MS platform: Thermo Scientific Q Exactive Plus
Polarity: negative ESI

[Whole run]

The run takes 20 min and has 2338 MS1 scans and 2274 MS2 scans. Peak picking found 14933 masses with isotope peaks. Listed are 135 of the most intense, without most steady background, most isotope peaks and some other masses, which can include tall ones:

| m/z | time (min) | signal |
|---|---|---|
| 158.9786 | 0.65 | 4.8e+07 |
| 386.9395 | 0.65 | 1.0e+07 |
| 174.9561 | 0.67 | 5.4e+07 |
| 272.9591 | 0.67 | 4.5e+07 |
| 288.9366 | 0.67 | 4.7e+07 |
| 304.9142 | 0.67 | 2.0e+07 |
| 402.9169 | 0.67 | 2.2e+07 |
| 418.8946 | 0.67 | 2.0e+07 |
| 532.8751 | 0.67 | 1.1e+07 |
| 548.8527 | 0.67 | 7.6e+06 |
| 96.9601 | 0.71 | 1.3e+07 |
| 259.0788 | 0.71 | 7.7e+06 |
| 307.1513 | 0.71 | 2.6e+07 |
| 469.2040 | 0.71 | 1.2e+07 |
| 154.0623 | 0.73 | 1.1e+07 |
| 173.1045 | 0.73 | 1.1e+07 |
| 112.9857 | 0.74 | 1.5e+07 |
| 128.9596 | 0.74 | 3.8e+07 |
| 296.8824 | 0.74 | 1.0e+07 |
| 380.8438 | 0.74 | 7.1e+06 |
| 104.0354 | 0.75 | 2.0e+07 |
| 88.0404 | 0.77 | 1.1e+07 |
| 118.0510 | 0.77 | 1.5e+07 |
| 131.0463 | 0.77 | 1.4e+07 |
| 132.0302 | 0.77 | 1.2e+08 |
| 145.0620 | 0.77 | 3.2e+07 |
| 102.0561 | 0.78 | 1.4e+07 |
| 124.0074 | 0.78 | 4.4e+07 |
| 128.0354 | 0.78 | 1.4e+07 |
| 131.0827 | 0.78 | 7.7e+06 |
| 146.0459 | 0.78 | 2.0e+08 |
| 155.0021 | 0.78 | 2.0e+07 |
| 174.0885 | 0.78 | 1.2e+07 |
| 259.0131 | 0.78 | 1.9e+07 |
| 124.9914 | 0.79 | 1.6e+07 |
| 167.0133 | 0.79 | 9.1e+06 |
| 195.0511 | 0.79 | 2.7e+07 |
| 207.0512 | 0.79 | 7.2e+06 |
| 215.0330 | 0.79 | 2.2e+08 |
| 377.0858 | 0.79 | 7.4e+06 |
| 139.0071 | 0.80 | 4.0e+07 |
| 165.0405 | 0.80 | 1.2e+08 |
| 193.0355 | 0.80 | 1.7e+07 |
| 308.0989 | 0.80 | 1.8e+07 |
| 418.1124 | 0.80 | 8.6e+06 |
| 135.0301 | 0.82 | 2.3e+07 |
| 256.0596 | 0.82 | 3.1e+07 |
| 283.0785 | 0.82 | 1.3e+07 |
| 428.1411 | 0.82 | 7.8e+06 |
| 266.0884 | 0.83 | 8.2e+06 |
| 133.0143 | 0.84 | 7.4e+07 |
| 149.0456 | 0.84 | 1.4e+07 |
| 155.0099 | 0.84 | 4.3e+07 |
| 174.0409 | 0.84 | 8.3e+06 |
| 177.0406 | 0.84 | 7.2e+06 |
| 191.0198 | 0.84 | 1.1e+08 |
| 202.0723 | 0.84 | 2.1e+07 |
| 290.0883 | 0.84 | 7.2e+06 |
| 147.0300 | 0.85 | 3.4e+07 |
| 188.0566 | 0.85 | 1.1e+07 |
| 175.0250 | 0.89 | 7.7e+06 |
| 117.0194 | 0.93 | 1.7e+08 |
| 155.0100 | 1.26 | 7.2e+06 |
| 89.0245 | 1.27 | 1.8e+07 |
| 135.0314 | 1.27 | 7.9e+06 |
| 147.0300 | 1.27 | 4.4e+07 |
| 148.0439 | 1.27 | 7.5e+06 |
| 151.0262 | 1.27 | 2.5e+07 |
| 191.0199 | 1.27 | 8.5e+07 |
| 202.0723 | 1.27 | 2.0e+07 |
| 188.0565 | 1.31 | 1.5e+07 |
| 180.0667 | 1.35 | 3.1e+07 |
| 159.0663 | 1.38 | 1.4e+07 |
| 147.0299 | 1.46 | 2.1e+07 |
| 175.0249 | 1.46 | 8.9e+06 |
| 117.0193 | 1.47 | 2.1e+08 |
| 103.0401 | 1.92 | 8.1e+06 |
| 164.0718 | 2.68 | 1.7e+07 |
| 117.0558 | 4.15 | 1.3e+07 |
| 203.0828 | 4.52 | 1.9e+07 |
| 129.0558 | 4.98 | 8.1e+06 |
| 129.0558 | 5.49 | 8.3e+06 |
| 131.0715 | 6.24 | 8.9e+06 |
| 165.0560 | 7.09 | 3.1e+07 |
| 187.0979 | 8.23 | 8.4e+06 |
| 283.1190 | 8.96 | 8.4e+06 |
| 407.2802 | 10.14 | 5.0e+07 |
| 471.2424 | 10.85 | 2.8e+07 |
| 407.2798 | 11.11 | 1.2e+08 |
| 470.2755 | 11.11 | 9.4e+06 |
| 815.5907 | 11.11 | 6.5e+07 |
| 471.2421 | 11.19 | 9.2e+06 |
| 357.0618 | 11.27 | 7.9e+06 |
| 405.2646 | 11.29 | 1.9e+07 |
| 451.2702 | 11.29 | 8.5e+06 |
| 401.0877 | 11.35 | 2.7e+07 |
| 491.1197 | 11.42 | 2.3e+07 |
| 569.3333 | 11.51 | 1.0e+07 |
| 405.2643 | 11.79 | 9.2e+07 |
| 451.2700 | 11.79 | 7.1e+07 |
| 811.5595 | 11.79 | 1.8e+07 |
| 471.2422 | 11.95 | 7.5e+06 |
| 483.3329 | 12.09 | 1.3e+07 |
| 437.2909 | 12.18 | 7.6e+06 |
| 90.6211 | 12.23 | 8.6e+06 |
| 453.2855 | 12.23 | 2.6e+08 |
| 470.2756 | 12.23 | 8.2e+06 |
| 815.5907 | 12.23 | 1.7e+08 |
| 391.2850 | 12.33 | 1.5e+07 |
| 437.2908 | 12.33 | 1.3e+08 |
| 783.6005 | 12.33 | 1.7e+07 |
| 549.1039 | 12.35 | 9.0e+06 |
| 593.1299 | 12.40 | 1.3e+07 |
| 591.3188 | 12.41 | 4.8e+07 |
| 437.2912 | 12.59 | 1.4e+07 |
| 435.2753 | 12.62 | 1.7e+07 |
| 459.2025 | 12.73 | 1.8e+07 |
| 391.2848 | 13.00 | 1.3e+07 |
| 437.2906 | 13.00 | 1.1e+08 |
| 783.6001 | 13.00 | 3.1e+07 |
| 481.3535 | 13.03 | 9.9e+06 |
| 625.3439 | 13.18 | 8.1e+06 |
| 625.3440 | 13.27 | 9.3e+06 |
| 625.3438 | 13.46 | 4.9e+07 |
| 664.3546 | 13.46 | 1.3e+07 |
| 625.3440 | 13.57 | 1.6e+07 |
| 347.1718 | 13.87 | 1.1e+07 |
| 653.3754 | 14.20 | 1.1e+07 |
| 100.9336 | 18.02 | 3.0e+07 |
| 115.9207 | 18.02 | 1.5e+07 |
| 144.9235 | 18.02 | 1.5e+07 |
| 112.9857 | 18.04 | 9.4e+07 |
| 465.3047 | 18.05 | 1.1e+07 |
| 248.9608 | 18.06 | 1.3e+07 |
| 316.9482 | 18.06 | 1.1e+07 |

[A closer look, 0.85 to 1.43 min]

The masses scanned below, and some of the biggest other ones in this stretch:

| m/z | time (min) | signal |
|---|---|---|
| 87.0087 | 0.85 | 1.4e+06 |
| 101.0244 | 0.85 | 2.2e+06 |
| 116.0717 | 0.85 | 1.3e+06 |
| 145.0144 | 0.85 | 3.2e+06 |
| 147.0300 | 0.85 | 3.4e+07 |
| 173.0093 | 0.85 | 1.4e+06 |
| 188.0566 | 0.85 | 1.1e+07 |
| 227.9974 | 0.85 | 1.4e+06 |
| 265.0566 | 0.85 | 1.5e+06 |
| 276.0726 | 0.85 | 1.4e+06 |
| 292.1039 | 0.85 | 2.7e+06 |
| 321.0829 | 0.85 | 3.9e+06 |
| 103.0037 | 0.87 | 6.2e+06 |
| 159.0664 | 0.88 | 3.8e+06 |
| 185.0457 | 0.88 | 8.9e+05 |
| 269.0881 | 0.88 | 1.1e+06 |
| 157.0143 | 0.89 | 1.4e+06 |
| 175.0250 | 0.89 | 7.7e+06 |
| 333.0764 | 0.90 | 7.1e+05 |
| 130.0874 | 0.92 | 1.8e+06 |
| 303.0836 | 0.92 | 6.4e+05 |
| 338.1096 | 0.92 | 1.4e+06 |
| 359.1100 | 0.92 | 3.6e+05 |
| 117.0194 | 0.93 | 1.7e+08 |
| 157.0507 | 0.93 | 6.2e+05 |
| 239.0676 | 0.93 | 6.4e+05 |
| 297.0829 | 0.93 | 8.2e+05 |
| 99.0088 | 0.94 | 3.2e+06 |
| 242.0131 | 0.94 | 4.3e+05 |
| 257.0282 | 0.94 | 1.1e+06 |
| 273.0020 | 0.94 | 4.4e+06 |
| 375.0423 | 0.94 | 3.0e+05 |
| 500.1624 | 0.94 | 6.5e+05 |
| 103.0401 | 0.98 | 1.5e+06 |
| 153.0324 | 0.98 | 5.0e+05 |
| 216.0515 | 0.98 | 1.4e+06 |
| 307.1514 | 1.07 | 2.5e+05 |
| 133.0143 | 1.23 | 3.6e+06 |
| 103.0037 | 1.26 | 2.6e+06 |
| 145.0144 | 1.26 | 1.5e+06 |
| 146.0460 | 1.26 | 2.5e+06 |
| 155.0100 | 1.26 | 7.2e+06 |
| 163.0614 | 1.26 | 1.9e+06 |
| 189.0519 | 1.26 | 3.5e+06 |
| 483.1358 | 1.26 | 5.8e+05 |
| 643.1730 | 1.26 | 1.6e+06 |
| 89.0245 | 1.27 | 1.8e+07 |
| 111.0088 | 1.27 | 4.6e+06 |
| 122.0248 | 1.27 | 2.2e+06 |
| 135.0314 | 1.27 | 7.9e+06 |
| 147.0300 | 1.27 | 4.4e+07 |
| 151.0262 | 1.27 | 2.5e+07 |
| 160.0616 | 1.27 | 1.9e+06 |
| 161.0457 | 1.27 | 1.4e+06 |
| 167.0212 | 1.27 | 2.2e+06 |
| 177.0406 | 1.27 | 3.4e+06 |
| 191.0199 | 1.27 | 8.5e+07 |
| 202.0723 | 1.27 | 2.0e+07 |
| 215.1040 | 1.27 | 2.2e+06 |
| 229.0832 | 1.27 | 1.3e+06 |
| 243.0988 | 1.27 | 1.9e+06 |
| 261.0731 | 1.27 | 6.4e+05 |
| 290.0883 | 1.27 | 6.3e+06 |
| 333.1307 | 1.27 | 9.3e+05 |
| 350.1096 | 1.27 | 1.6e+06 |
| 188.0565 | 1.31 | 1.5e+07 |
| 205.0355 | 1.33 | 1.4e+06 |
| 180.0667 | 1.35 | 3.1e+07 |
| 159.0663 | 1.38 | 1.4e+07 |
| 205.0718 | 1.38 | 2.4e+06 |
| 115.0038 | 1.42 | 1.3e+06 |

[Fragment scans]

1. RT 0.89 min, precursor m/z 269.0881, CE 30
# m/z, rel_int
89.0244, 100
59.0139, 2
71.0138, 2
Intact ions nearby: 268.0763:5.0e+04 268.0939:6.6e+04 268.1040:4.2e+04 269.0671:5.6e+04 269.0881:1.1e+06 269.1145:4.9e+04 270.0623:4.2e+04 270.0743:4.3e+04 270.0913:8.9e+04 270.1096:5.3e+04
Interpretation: Ion formula C9H17O9-; adduct and structure open.
Fragment ions:
  89.0244 C3H5O3-

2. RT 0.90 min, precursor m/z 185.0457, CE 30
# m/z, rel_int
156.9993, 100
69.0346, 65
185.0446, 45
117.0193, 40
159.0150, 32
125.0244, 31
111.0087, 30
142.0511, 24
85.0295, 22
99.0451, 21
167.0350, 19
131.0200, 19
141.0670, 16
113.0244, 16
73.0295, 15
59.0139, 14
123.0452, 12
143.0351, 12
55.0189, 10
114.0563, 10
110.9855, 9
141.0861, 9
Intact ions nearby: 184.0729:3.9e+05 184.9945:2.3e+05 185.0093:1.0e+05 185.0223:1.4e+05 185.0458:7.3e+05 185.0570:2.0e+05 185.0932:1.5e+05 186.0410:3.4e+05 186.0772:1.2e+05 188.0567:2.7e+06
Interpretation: Tentative composition C8H9O5-. The spectrum may be mixed.
Fragment ions:
  55.0189 C3H3O-
  59.0139 C2H3O2-
  69.0346 C4H5O-
  73.0295 C3H5O2-
  85.0295 C4H5O2-
  99.0451 C5H7O2-
  111.0087 C5H3O3-
  113.0244 C5H5O3-
  117.0193 C4H5O4-
  123.0452 C7H7O2-
  125.0244 C6H5O3-
  143.0351 C6H7O4-
  167.0350 C8H7O4-
  185.0446 C8H9O5- precursor

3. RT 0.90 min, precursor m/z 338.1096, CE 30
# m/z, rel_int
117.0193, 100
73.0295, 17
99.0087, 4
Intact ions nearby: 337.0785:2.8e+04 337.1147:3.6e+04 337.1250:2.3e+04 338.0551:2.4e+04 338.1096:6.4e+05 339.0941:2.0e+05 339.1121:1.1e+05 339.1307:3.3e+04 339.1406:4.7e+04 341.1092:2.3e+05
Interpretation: Tentative composition C12H20NO10-.
Fragment ions:
  73.0295 C3H5O2-
  117.0193 C4H5O4-

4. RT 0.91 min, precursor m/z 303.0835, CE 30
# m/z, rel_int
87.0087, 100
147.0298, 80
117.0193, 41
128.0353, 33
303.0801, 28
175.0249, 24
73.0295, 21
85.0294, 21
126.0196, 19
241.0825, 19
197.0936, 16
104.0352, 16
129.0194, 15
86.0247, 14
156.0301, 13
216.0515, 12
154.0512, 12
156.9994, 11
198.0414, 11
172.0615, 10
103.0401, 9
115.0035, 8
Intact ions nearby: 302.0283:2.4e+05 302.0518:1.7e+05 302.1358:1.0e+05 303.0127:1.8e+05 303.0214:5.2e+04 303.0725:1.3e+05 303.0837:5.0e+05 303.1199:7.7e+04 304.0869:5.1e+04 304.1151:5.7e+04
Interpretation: Ion formula C11H15N2O8-; adduct and structure open.
Fragment ions:
  73.0295 C3H5O2-
  85.0294 C4H5O2-
  86.0247 C3H4NO2-
  87.0087 C3H3O3-
  103.0401 C4H7O3-
  104.0352 C3H6NO3-
  115.0035 C4H3O4-
  117.0193 C4H5O4-
  126.0196 C5H4NO3-
  128.0353 C5H6NO3-
  129.0194 C5H5O4-
  147.0298 C5H7O5-
  154.0512 C7H8NO3-
  156.0301 C6H6NO4-
  172.0615 C7H10NO4-
  175.0249 C6H7O6-
  197.0936 C9H13N2O3-
  198.0414 C8H8NO5-
  216.0515 C8H10NO6-
  241.0825 C10H13N2O5-
  303.0801 C11H15N2O8- precursor

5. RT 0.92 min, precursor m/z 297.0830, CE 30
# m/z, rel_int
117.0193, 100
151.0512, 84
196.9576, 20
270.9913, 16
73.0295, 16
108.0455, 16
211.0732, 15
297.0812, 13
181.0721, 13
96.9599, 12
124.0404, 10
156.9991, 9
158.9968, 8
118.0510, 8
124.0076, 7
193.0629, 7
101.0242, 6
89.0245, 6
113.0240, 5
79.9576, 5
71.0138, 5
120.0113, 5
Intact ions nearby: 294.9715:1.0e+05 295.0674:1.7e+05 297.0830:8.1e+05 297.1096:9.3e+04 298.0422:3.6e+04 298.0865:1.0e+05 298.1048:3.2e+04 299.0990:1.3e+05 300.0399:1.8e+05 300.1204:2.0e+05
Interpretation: Ion formula C10H17O10-; adduct and structure open. Another ion of the same compound would help confirm this.
Fragment ions:
  71.0138 C3H3O2-
  73.0295 C3H5O2-
  89.0245 C3H5O3-
  101.0242 C4H5O3-
  113.0240 C5H5O3-
  117.0193 C4H5O4-
  181.0721 C6H13O6-
  297.0812 C10H17O10- precursor

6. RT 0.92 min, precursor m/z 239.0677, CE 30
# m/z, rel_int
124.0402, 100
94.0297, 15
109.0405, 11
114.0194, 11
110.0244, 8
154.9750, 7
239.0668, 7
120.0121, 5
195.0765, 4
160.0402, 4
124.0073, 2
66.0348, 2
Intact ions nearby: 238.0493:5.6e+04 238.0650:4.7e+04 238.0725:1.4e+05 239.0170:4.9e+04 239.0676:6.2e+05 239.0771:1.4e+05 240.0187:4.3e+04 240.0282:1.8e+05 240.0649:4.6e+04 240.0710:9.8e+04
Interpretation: C10H11N2O5-; most likely C10H12N2O5 as [M-H]-. No structure assigned.
Fragment ions:
  94.0297 C5H4NO-
  109.0405 C5H5N2O-
  110.0244 C5H4NO2-
  114.0194 C4H4NO3-
  124.0402 C6H6NO2-
  239.0668 C10H11N2O5- precursor

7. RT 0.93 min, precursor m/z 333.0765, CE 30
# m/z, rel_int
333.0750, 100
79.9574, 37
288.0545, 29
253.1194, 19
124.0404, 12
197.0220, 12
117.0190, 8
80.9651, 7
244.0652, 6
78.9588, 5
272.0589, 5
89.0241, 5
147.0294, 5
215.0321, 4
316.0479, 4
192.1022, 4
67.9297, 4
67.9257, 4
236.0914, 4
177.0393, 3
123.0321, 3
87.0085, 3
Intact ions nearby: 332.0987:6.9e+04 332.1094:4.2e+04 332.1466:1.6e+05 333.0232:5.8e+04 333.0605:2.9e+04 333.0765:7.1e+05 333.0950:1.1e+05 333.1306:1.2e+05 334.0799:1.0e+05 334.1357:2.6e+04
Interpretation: C12H17N2O7S-; most likely C12H18N2O7S as [M-H]-. No structure assigned.
Fragment ions:
  80.9651 HO3S-
  87.0085 C3H3O3-
  89.0241 C3H5O3-
  117.0190 C4H5O4-
  124.0404 C6H6NO2-
  147.0294 C5H7O5-
  192.1022 C11H14NO2-
  244.0652 C10H14NO4S-
  253.1194 C12H17N2O4-
  272.0589 C11H14NO5S-
  288.0545 C11H14NO6S-
  333.0750 C12H17N2O7S- precursor

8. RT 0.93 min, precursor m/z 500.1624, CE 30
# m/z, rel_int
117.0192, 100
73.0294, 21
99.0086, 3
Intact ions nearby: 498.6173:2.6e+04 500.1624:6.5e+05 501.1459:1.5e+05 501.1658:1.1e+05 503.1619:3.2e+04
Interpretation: Ion formula C18H30NO15-; adduct and structure open.
Fragment ions:
  73.0294 C3H5O2-
  117.0192 C4H5O4-

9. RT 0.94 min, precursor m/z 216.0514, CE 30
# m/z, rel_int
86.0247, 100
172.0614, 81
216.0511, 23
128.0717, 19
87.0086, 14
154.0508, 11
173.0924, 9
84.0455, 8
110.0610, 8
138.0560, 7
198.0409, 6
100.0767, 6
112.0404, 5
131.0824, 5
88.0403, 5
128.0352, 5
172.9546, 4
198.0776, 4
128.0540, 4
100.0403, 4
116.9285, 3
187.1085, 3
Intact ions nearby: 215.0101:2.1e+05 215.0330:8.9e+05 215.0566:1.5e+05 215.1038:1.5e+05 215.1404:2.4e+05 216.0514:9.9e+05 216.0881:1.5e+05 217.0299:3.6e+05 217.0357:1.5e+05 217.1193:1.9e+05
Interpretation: Ion formula C8H10NO6-; adduct and structure open. Likely class: Carboxylic acids and derivatives.
Fragment ions:
  84.0455 C4H6NO-
  86.0247 C3H4NO2-
  87.0086 C3H3O3-
  88.0403 C3H6NO2-
  100.0767 C5H10NO-
  110.0610 C6H8NO-
  112.0404 C5H6NO2-
  128.0352 C5H6NO3-
  128.0717 C6H10NO2-
  138.0560 C7H8NO2-
  154.0508 C7H8NO3-
  172.0614 C7H10NO4-
  198.0409 C8H8NO5-
  216.0511 C8H10NO6- precursor

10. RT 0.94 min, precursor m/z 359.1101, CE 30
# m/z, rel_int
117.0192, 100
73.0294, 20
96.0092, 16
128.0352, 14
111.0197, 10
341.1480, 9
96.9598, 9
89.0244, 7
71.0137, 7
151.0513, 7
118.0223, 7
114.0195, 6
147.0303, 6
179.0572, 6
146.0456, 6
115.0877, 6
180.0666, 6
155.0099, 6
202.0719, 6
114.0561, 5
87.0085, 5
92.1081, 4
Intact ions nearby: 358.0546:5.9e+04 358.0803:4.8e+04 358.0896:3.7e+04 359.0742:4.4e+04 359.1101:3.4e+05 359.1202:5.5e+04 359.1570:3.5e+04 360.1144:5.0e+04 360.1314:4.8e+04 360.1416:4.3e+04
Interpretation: Tentative composition C14H19N2O9-. Another ion of the same compound would help confirm this.
Fragment ions:
  71.0137 C3H3O2-
  73.0294 C3H5O2-
  87.0085 C3H3O3-
  89.0244 C3H5O3-
  96.0092 C4H2NO2-
  111.0197 C4H3N2O2-
  114.0195 C4H4NO3-
  114.0561 C5H8NO2-
  115.0877 C5H11N2O-
  117.0192 C4H5O4-
  128.0352 C5H6NO3-
  146.0456 C5H8NO4-
  147.0303 C5H7O5-
  151.0513 C7H7N2O2-
  155.0099 C5H3N2O4-
  180.0666 C9H10NO3-
  202.0719 C8H12NO5-

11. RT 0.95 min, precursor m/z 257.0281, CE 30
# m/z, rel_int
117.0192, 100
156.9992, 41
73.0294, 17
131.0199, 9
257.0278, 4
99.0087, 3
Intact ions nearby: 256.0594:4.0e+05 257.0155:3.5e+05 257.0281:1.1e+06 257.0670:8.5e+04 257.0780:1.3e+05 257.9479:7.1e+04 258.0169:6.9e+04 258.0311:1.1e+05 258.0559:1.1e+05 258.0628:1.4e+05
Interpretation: C8H10NaO8-; most likely C8H12O8 as [M+Na-2H]-. No structure assigned. Another ion of the same compound would help confirm this.
Fragment ions:
  73.0294 C3H5O2-
  117.0192 C4H5O4-
  257.0278 C8H10NaO8- precursor

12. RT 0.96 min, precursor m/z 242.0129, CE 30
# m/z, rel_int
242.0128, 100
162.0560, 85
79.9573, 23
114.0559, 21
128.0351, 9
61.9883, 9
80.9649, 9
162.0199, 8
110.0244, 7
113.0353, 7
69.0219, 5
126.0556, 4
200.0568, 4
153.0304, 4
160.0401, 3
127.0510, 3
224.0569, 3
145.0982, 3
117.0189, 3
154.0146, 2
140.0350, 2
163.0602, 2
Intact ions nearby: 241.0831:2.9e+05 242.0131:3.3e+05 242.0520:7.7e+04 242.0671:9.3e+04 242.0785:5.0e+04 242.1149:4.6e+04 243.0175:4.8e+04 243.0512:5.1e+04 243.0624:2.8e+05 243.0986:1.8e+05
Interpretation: Ion formula C9H8NO5S-; adduct and structure open.
Fragment ions:
  80.9649 HO3S-
  110.0244 C5H4NO2-
  126.0556 C6H8NO2-
  128.0351 C5H6NO3-
  162.0560 C9H8NO2-
  242.0128 C9H8NO5S- precursor

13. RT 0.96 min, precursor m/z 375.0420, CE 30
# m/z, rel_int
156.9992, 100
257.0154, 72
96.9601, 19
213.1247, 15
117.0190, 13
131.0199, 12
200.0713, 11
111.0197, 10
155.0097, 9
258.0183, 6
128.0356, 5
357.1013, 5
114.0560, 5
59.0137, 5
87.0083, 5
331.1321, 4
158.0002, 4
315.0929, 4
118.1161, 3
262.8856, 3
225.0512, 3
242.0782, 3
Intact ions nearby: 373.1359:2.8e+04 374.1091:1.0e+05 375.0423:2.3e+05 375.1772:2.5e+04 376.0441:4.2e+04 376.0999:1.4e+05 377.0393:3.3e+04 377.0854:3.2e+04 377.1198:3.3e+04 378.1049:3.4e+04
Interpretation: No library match. No confident formula.

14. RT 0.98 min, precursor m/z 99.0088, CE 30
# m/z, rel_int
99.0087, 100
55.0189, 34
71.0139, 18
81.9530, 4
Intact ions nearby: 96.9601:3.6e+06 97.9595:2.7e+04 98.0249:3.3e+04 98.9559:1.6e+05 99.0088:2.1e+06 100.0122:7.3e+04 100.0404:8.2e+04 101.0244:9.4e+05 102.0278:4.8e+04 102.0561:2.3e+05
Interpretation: C4H3O3-; most likely C4H4O3 as [M-H]-. No structure assigned.
Fragment ions:
  55.0189 C3H3O-
  71.0139 C3H3O2-
  99.0087 C4H3O3- precursor
Ranked candidates for C4H4O3 [M-H]-:
  Succinic anhydride, O=C1CCC(=O)O1 (0.30)
  Vinylglyoxylate, C=CC(=O)C(=O)O (0.13)
  4-oxobut-3-enoic acid, O=C=CCC(=O)O (0.04)
  something else (0.53)

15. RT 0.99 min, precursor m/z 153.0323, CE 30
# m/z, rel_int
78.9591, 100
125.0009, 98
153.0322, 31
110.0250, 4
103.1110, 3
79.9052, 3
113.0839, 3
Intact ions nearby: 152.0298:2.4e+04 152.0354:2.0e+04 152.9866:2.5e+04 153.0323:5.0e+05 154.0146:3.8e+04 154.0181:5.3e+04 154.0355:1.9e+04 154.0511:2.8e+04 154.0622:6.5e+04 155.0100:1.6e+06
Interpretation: C4H10O4P-; most likely C4H11O4P as [M-H]-. No structure assigned.
Fragment ions:
  78.9591 O3P-
  125.0009 C2H6O4P-
  153.0322 C4H10O4P- precursor
Ranked candidates for C4H11O4P [M-H]-:
  Diethyl hydrogen phosphate, CCOP(=O)(O)OCC (0.11)
  something else (0.89)

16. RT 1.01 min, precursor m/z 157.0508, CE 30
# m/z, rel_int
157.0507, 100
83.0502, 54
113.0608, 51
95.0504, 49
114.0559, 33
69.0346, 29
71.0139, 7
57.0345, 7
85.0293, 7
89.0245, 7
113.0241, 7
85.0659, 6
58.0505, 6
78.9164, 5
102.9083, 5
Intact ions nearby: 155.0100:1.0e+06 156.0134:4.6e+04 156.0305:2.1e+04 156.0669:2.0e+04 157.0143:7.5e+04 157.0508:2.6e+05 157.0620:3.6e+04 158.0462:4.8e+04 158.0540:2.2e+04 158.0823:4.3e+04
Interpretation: C7H9O4-; most likely C7H10O4 as [M-H]-. No structure assigned.
Fragment ions:
  57.0345 C3H5O-
  69.0346 C4H5O-
  71.0139 C3H3O2-
  83.0502 C5H7O-
  85.0293 C4H5O2-
  85.0659 C5H9O-
  89.0245 C3H5O3-
  95.0504 C6H7O-
  113.0241 C5H5O3-
  113.0608 C6H9O2-
  157.0507 C7H9O4- precursor

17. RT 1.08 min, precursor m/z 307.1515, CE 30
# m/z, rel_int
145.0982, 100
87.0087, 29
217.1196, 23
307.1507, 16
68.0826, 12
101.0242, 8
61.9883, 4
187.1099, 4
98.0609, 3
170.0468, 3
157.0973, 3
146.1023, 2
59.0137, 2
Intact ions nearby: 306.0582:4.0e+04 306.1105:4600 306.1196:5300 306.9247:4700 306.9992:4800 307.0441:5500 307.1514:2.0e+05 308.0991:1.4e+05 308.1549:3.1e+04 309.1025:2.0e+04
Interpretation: Ion formula C12H23N2O7-; adduct and structure open.
Fragment ions:
  87.0087 C3H3O3-
  101.0242 C4H5O3-
  145.0982 C6H13N2O2-
  217.1196 C9H17N2O4-
  307.1507 C12H23N2O7- precursor

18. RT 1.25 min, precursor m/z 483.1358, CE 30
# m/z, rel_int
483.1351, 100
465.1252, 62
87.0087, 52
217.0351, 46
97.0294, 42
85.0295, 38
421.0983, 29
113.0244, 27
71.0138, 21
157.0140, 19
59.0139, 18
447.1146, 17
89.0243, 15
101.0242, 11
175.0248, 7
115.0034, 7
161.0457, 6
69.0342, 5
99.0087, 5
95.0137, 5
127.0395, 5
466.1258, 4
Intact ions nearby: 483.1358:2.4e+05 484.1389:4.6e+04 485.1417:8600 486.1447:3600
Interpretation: C18H27O15-; most likely C18H28O15 as [M-H]-. No structure assigned. Likely class: Organooxygen compounds.
Fragment ions:
  59.0139 C2H3O2-
  69.0342 C4H5O-
  71.0138 C3H3O2-
  85.0295 C4H5O2-
  87.0087 C3H3O3-
  89.0243 C3H5O3-
  95.0137 C5H3O2-
  97.0294 C5H5O2-
  99.0087 C4H3O3-
  101.0242 C4H5O3-
  113.0244 C5H5O3-
  115.0034 C4H3O4-
  127.0395 C6H7O3-
  157.0140 C6H5O5-
  161.0457 C6H9O5-
  175.0248 C6H7O6-
  217.0351 C8H9O7-
  421.0983 C16H21O13-
  447.1146 C18H23O13-
  465.1252 C18H25O14-
  483.1351 C18H27O15- precursor

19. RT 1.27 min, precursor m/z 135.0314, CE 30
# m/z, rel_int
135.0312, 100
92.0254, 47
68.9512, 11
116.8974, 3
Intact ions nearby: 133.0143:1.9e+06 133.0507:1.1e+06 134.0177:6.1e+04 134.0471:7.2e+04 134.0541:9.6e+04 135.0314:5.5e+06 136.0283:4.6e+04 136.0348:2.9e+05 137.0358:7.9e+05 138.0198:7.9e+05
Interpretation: Ion formula C5H3N4O-; adduct and structure open.
Fragment ions:
  92.0254 C4H2N3-
  135.0312 C5H3N4O- precursor

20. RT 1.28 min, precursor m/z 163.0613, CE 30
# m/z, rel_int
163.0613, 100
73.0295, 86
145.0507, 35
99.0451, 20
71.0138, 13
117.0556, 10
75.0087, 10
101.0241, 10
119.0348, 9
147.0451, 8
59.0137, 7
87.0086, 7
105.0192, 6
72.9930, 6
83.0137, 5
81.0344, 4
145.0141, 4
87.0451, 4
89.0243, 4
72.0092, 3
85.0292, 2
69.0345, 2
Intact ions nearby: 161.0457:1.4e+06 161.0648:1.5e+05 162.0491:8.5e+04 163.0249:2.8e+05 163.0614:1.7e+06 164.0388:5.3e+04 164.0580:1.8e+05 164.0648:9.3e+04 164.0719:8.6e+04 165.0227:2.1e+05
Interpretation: Ion formula C6H11O5-; adduct and structure open.
Fragment ions:
  59.0137 C2H3O2-
  71.0138 C3H3O2-
  72.9930 C2HO3-
  73.0295 C3H5O2-
  75.0087 C2H3O3-
  81.0344 C5H5O-
  83.0137 C4H3O2-
  87.0086 C3H3O3-
  87.0451 C4H7O2-
  89.0243 C3H5O3-
  99.0451 C5H7O2-
  101.0241 C4H5O3-
  105.0192 C3H5O4-
  117.0556 C5H9O3-
  119.0348 C4H7O4-
  145.0507 C6H9O4-
  163.0613 C6H11O5- precursor

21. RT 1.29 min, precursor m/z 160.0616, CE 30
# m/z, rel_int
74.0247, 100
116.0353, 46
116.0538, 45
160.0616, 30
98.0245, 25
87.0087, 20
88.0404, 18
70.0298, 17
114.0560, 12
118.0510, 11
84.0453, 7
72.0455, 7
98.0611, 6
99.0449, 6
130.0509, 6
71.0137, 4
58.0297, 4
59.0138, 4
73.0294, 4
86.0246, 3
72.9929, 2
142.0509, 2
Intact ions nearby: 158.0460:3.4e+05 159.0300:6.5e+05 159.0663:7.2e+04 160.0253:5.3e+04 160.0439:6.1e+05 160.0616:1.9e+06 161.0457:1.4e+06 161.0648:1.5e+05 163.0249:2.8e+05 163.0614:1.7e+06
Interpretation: Ion formula C6H10NO4-; adduct and structure open.
Fragment ions:
  58.0297 C2H4NO-
  70.0298 C3H4NO-
  71.0137 C3H3O2-
  72.0455 C3H6NO-
  74.0247 C2H4NO2-
  84.0453 C4H6NO-
  87.0087 C3H3O3-
  88.0404 C3H6NO2-
  98.0245 C4H4NO2-
  98.0611 C5H8NO-
  99.0449 C5H7O2-
  114.0560 C5H8NO2-
  116.0353 C4H6NO3-
  118.0510 C4H8NO3-
  130.0509 C5H8NO3-
  160.0616 C6H10NO4- precursor

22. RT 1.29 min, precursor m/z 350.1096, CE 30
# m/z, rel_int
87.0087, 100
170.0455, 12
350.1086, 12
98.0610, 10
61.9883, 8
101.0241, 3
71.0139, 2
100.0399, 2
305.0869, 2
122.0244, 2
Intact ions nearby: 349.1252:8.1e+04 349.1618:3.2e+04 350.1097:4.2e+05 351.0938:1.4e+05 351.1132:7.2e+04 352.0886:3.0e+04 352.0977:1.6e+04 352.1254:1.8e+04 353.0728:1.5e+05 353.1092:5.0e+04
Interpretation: C13H20NO10-; most likely C13H21NO10 as [M-H]-. No structure assigned.
Fragment ions:
  87.0087 C3H3O3-
  98.0610 C5H8NO-
  170.0455 C7H8NO4-
  350.1086 C13H20NO10- precursor
Ranked candidates for C13H21NO10 [M-H]-:
  N-Acetyl-9-O-acetylneuraminic acid, CC(=O)NC1C(O)CC(O)(C(=O)O)OC1C(O)C(O)COC(C)=O (0.47)
  7-O-Acetyl-N-acetylneuraminic acid, CC(=O)NC1C(O)CC(O)(C(=O)O)OC1C(OC(C)=O)C(O)CO (0.10)
  CC(=O)NC(C(O)CC(=O)C(=O)O)C(O)C(O)C(O)COC(C)=O (0.05)
  CC(=O)NC1C(O)CC(O)(C(=O)O)OC1C(O)C(CO)OC(C)=O (0.04)
  CC(=O)NC1C(OC(C)=O)CC(O)(C(=O)O)OC1C(O)C(O)CO (0.03)
  something else (0.31)

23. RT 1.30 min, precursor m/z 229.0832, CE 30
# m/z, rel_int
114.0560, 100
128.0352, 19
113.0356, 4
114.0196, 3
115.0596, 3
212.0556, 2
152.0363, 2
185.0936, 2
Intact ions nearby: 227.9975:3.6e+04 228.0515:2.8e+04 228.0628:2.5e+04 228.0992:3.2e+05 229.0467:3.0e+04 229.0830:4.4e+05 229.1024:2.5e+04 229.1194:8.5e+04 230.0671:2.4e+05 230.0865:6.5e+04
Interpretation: C9H13N2O5-; most likely C9H14N2O5 as [M-H]-. No structure assigned.
Fragment ions:
  114.0560 C5H8NO2-
  128.0352 C5H6NO3-
Ranked candidates for C9H14N2O5 [M-H]-:
  Aspartyl-proline, NC(CC(=O)O)C(=O)N1CCCC1C(=O)O (0.48)
  something else (0.52)

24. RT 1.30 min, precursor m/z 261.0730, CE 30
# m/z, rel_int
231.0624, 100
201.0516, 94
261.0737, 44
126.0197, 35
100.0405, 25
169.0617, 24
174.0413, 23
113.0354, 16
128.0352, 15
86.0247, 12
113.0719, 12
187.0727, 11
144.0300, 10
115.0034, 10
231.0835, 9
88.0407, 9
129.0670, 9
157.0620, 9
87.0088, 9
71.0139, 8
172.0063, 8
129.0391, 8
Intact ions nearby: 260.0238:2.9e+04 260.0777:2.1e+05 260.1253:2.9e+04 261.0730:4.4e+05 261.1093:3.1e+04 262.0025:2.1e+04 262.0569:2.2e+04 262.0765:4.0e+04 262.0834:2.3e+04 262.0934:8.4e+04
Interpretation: Tentative composition C9H13N2O7-.
Fragment ions:
  71.0139 C3H3O2-
  86.0247 C3H4NO2-
  87.0088 C3H3O3-
  88.0407 C3H6NO2-
  100.0405 C4H6NO2-
  113.0354 C4H5N2O2-
  113.0719 C5H9N2O-
  115.0034 C4H3O4-
  126.0197 C5H4NO3-
  128.0352 C5H6NO3-
  129.0670 C5H9N2O2-
  144.0300 C5H6NO4-
  157.0620 C6H9N2O3-
  169.0617 C7H9N2O3-
  174.0413 C6H8NO5-
  187.0727 C7H11N2O4-
  201.0516 C7H9N2O5-
  231.0624 C8H11N2O6-
  261.0737 C9H13N2O7- precursor

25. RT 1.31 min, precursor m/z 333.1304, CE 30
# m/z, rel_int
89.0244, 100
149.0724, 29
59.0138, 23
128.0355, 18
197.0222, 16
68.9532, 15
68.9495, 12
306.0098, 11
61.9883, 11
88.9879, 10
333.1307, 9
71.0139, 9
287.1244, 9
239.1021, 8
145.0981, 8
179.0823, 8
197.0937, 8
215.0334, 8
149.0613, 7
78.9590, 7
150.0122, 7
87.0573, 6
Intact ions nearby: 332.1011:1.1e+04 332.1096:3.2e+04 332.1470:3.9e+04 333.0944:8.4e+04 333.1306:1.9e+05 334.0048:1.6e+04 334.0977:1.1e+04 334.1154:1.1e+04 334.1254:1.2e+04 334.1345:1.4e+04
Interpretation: Tentative composition C13H21N2O8-.
Fragment ions:
  59.0138 C2H3O2-
  71.0139 C3H3O2-
  87.0573 C3H7N2O-
  88.9879 C2HO4-
  89.0244 C3H5O3-
  128.0355 C5H6NO3-
  145.0981 C6H13N2O2-
  149.0613 C9H9O2-
  149.0724 C8H9N2O-
  179.0823 C9H11N2O2-
  197.0937 C9H13N2O3-
  287.1244 C12H19N2O6-
  333.1307 C13H21N2O8- precursor

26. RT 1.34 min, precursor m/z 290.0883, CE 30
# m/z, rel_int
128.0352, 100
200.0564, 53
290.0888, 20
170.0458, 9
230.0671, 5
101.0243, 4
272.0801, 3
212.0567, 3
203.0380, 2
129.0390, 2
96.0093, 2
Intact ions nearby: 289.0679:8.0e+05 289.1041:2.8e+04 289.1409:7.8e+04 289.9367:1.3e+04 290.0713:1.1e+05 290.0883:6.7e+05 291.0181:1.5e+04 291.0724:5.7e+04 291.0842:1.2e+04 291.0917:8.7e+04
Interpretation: C11H16NO8-; most likely C11H17NO8 as [M-H]-. No structure assigned.
Fragment ions:
  101.0243 C4H5O3-
  128.0352 C5H6NO3-
  170.0458 C7H8NO4-
  200.0564 C8H10NO5-
  230.0671 C9H12NO6-
  290.0888 C11H16NO8- precursor

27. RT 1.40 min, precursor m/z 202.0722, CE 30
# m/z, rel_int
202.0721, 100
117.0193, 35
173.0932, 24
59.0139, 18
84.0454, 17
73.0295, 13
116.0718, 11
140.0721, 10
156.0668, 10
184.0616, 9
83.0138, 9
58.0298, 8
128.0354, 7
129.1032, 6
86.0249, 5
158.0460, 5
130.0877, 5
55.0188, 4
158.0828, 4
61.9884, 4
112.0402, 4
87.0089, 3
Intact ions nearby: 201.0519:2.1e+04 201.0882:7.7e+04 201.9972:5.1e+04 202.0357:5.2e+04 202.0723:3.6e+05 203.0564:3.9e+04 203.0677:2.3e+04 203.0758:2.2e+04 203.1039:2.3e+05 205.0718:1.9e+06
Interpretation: Ion formula C8H12NO5-; adduct and structure open.
Fragment ions:
  55.0188 C3H3O-
  58.0298 C2H4NO-
  59.0139 C2H3O2-
  73.0295 C3H5O2-
  83.0138 C4H3O2-
  84.0454 C4H6NO-
  86.0249 C3H4NO2-
  87.0089 C3H3O3-
  112.0402 C5H6NO2-
  116.0718 C5H10NO2-
  117.0193 C4H5O4-
  128.0354 C5H6NO3-
  130.0877 C6H12NO2-
  140.0721 C7H10NO2-
  156.0668 C7H10NO3-
  158.0460 C6H8NO4-
  158.0828 C7H12NO3-
  184.0616 C8H10NO4-
  202.0721 C8H12NO5- precursor

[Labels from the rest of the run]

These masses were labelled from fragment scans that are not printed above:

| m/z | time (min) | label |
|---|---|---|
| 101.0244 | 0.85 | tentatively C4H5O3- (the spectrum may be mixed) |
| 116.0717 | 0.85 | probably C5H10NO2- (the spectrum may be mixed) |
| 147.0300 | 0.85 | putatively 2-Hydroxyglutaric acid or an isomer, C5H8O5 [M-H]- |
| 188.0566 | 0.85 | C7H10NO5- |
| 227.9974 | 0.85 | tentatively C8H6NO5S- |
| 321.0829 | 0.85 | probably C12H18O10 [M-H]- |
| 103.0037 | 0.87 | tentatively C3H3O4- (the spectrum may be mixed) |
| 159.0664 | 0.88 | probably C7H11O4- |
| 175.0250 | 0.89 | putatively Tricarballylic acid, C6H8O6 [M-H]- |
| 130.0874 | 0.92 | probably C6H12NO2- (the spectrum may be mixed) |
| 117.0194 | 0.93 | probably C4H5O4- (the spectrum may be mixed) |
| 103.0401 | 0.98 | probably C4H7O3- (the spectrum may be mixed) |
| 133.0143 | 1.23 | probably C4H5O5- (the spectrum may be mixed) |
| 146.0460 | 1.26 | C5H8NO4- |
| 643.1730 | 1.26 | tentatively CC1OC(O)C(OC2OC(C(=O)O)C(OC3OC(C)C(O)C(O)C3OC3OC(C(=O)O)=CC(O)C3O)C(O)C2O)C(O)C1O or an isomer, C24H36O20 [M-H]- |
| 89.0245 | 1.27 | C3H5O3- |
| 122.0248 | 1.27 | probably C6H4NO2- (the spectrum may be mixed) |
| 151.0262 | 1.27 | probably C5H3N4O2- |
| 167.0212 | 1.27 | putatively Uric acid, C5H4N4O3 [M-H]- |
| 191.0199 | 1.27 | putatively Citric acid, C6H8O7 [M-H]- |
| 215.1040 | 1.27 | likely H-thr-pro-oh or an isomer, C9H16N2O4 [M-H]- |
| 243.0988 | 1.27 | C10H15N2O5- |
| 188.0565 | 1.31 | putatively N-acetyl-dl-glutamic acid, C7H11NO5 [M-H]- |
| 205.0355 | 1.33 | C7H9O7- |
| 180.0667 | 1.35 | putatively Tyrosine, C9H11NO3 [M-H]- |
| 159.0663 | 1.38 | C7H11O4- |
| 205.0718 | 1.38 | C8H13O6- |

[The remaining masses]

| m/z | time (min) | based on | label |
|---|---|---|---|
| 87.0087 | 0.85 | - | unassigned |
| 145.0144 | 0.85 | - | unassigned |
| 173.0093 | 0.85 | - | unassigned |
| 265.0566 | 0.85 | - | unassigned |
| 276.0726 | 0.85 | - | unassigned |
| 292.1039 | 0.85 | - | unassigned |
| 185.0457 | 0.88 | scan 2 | tentatively C8H9O5- (the spectrum may be mixed) |
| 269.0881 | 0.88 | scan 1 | C9H17O9- |
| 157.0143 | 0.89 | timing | probably [M-H-H2O]- of the molecule that gives 175.0250 (putatively Tricarballylic acid) |
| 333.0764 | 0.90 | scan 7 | probably C12H18N2O7S [M-H]- |
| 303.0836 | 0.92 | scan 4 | C11H15N2O8- |
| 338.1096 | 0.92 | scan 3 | tentatively C12H20NO10- |
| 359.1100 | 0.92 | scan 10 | tentatively C14H19N2O9- |
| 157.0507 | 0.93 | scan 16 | probably C7H10O4 [M-H]- |
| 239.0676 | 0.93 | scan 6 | probably C10H12N2O5 [M-H]- |
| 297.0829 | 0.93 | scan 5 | probably C10H17O10- |
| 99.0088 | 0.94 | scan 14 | probably C4H4O3 [M-H]- |
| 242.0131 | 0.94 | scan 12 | C9H8NO5S- |
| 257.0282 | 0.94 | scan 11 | probably C8H12O8 [M+Na-2H]- |
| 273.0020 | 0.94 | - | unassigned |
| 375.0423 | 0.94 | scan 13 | unassigned |
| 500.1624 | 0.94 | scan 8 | C18H30NO15- |
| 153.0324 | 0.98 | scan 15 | probably C4H11O4P [M-H]- |
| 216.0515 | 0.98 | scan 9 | C8H10NO6- |
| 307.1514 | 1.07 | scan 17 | C12H23N2O7- |
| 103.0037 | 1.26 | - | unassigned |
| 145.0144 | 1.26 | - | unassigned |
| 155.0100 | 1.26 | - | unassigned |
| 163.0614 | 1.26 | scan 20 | C6H11O5- |
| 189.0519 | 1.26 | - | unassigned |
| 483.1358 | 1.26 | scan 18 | probably C18H28O15 [M-H]- |
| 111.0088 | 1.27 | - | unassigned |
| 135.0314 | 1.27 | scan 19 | C5H3N4O- |
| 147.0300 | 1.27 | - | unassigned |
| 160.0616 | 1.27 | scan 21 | C6H10NO4- |
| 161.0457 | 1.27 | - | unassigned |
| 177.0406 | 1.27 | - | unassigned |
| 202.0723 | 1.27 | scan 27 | C8H12NO5- |
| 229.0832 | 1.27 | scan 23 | probably C9H14N2O5 [M-H]- |
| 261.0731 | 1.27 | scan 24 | tentatively C9H13N2O7- |
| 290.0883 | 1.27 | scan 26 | probably C11H17NO8 [M-H]- |
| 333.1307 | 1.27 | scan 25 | tentatively C13H21N2O8- |
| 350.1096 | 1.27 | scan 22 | probably C13H21NO10 [M-H]- |
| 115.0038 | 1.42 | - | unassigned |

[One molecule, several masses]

- At 0.89 min, 2 masses probably come from one molecule, putatively Tricarballylic acid (C6H8O6): 175.0250 [M-H]- and 157.0143 [M-H-H2O]-.